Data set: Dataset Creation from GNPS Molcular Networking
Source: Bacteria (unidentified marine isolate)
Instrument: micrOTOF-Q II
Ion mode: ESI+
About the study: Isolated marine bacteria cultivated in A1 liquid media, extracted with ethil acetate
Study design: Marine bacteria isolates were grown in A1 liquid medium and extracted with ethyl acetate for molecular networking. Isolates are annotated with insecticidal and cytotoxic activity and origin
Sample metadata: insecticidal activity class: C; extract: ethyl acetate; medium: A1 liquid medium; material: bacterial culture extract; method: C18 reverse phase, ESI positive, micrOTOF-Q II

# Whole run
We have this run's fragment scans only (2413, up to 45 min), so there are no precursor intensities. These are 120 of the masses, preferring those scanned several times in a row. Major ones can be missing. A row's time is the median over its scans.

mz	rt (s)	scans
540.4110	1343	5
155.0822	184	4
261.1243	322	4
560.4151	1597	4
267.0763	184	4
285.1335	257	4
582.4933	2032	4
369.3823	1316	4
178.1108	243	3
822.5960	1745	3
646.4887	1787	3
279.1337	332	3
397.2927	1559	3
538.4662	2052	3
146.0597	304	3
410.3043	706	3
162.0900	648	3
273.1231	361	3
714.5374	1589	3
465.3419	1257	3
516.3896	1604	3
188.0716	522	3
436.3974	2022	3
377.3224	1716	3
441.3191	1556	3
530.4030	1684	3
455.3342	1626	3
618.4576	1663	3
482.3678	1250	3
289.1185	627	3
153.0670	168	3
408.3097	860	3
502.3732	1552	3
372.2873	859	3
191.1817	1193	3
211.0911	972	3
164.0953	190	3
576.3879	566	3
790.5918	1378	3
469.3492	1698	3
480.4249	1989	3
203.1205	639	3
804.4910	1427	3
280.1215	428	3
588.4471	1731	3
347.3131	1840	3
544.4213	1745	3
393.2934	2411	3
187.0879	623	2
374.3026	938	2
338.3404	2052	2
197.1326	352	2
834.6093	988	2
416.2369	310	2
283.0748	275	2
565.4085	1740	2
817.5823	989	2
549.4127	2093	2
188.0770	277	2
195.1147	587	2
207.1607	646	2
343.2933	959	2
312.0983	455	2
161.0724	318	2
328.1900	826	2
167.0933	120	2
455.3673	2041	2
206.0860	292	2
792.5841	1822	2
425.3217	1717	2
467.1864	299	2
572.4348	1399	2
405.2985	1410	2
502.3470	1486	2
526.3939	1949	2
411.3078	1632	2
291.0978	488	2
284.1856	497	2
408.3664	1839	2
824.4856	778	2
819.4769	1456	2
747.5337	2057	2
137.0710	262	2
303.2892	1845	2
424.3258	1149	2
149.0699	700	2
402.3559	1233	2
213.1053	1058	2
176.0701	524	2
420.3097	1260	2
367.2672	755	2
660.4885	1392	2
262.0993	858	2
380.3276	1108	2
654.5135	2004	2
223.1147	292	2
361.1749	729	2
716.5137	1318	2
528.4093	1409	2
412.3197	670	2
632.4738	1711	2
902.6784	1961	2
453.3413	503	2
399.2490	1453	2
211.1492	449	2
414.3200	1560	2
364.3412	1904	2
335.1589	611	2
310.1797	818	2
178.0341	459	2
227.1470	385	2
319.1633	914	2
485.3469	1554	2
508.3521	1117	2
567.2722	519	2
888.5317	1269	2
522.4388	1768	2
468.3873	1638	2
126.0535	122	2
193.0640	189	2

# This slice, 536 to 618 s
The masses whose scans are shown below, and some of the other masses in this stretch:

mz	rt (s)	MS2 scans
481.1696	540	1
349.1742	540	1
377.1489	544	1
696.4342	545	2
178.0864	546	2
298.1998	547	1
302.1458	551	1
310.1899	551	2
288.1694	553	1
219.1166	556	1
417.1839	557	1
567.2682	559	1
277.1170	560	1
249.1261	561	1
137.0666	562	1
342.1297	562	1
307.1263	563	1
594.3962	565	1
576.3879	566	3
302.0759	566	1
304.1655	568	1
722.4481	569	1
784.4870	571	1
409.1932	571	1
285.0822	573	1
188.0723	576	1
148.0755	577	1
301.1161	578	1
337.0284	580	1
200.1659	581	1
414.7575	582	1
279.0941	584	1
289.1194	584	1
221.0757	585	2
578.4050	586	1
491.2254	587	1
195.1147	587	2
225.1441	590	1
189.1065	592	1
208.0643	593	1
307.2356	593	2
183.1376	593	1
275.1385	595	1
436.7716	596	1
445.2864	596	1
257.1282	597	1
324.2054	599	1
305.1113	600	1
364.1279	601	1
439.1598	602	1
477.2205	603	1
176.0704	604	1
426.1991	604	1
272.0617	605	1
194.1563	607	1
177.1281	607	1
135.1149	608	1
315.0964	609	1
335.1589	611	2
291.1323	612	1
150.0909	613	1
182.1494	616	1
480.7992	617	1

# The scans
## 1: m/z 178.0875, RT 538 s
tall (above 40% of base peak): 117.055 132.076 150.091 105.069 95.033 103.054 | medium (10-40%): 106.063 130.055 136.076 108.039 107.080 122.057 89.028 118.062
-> Likely formula C10H11NO2 ([M+H]+, ion C10H12NO2+).

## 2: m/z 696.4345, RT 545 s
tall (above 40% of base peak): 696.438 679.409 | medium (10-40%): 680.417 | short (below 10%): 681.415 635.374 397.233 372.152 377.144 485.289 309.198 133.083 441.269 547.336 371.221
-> Tentatively HO-PEG15-OH, OCCOCCOCCOCCOCCOCCOCCOCCOCCOCCOCCOCCOCCOCCOCCO (C30H62O16, [M+NH4]+).
Fragment ions:
- 696.438 precursor
- 679.409 C30H63O16+ (loss of NH3)
Structure candidates for C30H62O16 [M+NH4]+, most likely first:
- HO-PEG15-OH, OCCOCCOCCOCCOCCOCCOCCOCCOCCOCCOCCOCCOCCOCCOCCO: 0.55
- not listed: 0.45

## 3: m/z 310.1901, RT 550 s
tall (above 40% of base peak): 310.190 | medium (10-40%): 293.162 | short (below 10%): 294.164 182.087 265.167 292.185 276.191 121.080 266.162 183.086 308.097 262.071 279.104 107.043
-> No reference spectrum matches. Formula: undetermined. Precursor loses NH3 to 293.162, CH3NO to 265.167.

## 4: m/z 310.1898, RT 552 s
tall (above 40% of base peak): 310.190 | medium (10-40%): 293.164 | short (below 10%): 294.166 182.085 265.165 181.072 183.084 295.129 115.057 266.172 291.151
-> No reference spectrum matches. Ranked ion formulas (unconfirmed): C17H25N3NaO+ 0.15. Precursor loses NH3 to 293.164, CH3NO to 265.165.

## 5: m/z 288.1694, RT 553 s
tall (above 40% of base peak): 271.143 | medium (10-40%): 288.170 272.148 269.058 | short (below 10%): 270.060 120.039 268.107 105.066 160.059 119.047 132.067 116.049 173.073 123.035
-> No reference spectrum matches. Ranked ion formulas (unconfirmed): C16H22N3O2+ 0.80. If right, neutral C16H21N3O2, [M+H]+. Assuming C16H22N3O2+: peaks explained: 271.143 C16H19N2O2+, 105.066 C3H9N2O2+. Precursor loses NH3 to 271.143.

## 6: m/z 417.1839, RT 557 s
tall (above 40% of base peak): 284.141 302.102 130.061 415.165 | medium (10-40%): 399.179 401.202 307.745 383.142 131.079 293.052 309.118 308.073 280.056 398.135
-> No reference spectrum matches. Formula: undetermined. Fragments with one fitting formula: 131.079 C5H11N2O2+.

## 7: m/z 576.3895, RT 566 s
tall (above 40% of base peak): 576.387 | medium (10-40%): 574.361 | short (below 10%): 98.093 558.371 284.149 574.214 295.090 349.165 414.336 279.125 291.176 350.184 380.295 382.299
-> The ion is C33H54NO7+. This scan alone may not settle the call.

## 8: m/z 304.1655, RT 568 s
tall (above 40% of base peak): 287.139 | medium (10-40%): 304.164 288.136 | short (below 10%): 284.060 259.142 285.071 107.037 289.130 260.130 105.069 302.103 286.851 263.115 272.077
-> Likely formula C16H21N3O3 ([M+H]+, ion C16H22N3O3+).
Fragment ions:
- 304.164 precursor
- 288.136 C15H18N3O3+ (loss of CH4)
- 287.139 C16H19N2O3+ (loss of NH3)
- 259.142 C15H19N2O2+ (loss of CH3NO)

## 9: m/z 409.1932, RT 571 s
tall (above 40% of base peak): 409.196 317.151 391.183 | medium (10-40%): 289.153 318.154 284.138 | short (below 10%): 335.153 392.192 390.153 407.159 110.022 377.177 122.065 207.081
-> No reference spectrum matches. Ranked ion formulas (unconfirmed): C21H27F2N2O4+ 0.65. If right, neutral C21H26F2N2O4, [M+H]+. Precursor loses H2O to 391.183.

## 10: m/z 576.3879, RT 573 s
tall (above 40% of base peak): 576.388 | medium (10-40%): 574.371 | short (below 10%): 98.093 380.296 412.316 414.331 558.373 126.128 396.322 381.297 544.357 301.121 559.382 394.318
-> The ion is C33H54NO7+.

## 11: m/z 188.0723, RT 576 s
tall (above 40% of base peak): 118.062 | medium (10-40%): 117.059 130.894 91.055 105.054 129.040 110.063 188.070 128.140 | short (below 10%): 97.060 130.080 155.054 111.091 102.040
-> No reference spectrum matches. Ranked ion formulas (unconfirmed): C8H11FNO3+ 0.91. If right, neutral C8H10FNO3, [M+H]+.

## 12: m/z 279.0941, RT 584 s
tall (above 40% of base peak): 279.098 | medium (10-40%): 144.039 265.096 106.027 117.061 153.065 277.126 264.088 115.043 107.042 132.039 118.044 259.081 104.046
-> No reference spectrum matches. Formula: undetermined.

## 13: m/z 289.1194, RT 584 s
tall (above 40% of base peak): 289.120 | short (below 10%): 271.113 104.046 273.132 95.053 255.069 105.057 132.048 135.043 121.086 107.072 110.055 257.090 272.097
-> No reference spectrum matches. Formula: undetermined. Precursor loses CH4O to 257.090.

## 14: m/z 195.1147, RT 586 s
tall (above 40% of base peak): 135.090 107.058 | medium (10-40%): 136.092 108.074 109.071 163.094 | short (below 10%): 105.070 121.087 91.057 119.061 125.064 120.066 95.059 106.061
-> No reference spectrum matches. Ranked ion formulas (unconfirmed): C10H15N2O2+ 0.10.

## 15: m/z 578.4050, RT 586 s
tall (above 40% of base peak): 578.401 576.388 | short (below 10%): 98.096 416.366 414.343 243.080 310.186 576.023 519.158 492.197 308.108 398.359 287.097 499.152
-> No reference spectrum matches. Ranked ion formulas (unconfirmed): C33H56NO7+ 0.38.

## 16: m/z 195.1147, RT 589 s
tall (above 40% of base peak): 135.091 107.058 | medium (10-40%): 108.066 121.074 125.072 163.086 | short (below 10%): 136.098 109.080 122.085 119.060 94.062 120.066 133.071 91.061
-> Tentative composition C10H15N2O2+.
Fragment ions:
- 163.086 C9H11N2O+ (loss of CH4O)
- 135.091 C8H11N2+ (loss of C2H4O2)
- 125.072 C6H9N2O+ (loss of C4H6O)
- 121.074 C7H9N2+ (loss of C3H6O2)
- 119.060 C7H7N2+ (loss of C3H8O2)
- 107.058 C6H7N2+ (loss of C4H8O2)

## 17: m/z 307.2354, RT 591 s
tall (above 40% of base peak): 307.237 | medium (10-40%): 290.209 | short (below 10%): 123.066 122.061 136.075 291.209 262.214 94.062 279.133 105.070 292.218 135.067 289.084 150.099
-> The ion is C18H31N2O2+.
Fragment ions:
- 307.237 precursor
- 290.209 C18H28NO2+ (loss of NH3)
- 262.214 C17H28NO+ (loss of CH3NO)
- 136.075 C8H10NO+
- 122.061 C7H8NO+
- 105.070 C8H9+

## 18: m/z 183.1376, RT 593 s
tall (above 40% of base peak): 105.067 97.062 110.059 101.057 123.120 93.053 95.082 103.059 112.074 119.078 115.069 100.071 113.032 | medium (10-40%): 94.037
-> Tentative composition C11H19O2+. This spectrum alone may not be enough to confirm it. Some main peaks are unassigned, so the spectrum may be mixed.

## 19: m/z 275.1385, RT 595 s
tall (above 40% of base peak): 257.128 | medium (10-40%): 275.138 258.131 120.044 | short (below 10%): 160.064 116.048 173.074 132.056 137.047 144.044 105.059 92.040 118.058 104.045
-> Tentative composition C15H19N2O3+.
Fragment ions:
- 275.138 precursor
- 257.128 C15H17N2O2+ (loss of H2O)
- 120.044 C7H6NO+
- 116.048 C8H6N+

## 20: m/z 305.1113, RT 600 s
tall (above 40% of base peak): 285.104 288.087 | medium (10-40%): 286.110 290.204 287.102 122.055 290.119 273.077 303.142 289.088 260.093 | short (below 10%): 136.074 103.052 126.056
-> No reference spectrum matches. Formula: undetermined. Precursor loses HF to 285.104. Fragments with one fitting formula: 126.056 C6H8NO2+.

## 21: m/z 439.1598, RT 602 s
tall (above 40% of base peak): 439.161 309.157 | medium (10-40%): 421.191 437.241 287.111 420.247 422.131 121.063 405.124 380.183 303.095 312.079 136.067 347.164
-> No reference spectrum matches. Formula: undetermined. Precursor loses NH3 to 422.131.

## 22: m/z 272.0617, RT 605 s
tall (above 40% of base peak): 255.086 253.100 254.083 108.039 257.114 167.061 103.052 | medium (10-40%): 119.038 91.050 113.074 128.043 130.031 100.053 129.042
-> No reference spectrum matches. Formula: undetermined.

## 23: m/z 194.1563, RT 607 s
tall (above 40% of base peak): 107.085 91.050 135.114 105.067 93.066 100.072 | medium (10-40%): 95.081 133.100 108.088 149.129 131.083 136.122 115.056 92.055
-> Tentative composition C12H20NO+. This ion alone may not settle the call. Some main peaks are unassigned, so the spectrum may be mixed.

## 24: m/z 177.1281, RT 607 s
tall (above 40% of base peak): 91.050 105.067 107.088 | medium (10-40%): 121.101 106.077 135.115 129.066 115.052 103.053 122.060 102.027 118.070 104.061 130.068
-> Likely formula C12H16O ([M+H]+, ion C12H17O+). Some main peaks are unassigned, so the spectrum may be mixed.

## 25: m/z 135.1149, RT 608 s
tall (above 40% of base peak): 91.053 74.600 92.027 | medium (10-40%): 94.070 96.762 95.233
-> Tentative composition C8H16Na+. Some main peaks are unassigned, so the spectrum may be mixed.

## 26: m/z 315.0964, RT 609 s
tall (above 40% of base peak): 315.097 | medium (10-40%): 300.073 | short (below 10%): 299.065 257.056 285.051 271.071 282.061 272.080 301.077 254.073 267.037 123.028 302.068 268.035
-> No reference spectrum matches. Ranked ion formulas (unconfirmed): C16H15N2O5+ 0.41.

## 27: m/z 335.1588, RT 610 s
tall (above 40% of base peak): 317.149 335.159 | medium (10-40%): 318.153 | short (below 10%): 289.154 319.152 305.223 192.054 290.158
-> Likely formula C17H22N2O5 ([M+H]+, ion C17H23N2O5+).
Fragment ions:
- 335.159 precursor
- 317.149 C17H21N2O4+ (loss of H2O)
- 289.154 C16H21N2O3+ (loss of CH2O2)
Structure candidates for C17H22N2O5 [M+H]+, most likely first:
- CC(C)(CC(=O)O)CC(=O)Nc1ccc(N2CCOCC2=O)cc1 (in silico): 0.10
- N-methoxyseptorinol, CCC(C)c1nc(OC)c(C(O)c2ccc(O)cc2)n(OC)c1=O: 0.09
- not listed: 0.81

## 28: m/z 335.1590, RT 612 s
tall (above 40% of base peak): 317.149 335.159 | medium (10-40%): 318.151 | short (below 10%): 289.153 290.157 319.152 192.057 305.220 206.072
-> Likely formula C17H22N2O5 ([M+H]+, ion C17H23N2O5+).
Fragment ions:
- 335.159 precursor
- 317.149 C17H21N2O4+ (loss of H2O)
- 289.153 C16H21N2O3+ (loss of CH2O2)
Structure candidates for C17H22N2O5 [M+H]+, most likely first:
- CC(C)(CC(=O)O)CC(=O)Nc1ccc(N2CCOCC2=O)cc1 (in silico): 0.10
- N-methoxyseptorinol, CCC(C)c1nc(OC)c(C(O)c2ccc(O)cc2)n(OC)c1=O: 0.09
- not listed: 0.81

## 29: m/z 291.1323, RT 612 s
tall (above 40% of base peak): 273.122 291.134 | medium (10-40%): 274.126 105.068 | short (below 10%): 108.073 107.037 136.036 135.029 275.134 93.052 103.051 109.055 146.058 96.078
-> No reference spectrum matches. Ranked ion formulas (unconfirmed): C13H20N2NaO4+ 0.10. Precursor loses H2O to 273.122.

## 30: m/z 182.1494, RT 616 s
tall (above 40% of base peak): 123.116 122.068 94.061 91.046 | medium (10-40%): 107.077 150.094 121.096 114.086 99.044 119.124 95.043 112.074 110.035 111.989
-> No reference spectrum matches. Formula: undetermined. Precursor loses C5H8 to 114.086.

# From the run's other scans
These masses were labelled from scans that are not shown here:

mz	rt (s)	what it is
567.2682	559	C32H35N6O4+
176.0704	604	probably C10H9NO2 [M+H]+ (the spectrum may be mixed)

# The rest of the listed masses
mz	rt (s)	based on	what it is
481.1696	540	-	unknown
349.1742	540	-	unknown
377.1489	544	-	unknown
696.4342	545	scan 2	tentatively HO-PEG15-OH, C30H62O16 [M+NH4]+, usually a lab contaminant
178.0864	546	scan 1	probably C10H11NO2 [M+H]+
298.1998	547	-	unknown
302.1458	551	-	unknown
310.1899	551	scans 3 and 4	unknown
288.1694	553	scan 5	unknown
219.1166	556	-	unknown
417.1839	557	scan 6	unknown
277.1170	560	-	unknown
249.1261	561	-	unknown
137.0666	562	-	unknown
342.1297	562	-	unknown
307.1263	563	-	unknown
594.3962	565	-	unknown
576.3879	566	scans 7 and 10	probably C33H54NO7+
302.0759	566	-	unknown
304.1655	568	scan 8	probably C16H21N3O3 [M+H]+
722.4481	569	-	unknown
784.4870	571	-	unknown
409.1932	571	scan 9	unknown
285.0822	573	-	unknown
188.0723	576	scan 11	unknown
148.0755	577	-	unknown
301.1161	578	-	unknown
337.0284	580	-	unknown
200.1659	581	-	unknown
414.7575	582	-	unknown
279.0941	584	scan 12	unknown
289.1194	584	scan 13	unknown
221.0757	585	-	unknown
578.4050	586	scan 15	unknown
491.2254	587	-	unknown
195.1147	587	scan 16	tentatively C10H15N2O2+
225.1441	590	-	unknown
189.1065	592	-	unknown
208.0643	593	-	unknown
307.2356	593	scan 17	C18H31N2O2+
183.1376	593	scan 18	tentatively C11H19O2+ (the spectrum may be mixed)
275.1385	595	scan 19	tentatively C15H19N2O3+
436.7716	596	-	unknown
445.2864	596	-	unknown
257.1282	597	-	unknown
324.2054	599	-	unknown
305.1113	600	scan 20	unknown
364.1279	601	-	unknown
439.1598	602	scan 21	unknown
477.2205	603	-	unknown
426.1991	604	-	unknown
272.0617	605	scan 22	unknown
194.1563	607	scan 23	tentatively C12H20NO+ (the spectrum may be mixed)
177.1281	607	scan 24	probably C12H16O [M+H]+ (the spectrum may be mixed)
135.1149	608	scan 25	tentatively C8H16Na+ (the spectrum may be mixed)
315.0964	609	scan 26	unknown
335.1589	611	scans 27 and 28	probably C17H22N2O5 [M+H]+
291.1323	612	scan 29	unknown
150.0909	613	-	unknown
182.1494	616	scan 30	unknown
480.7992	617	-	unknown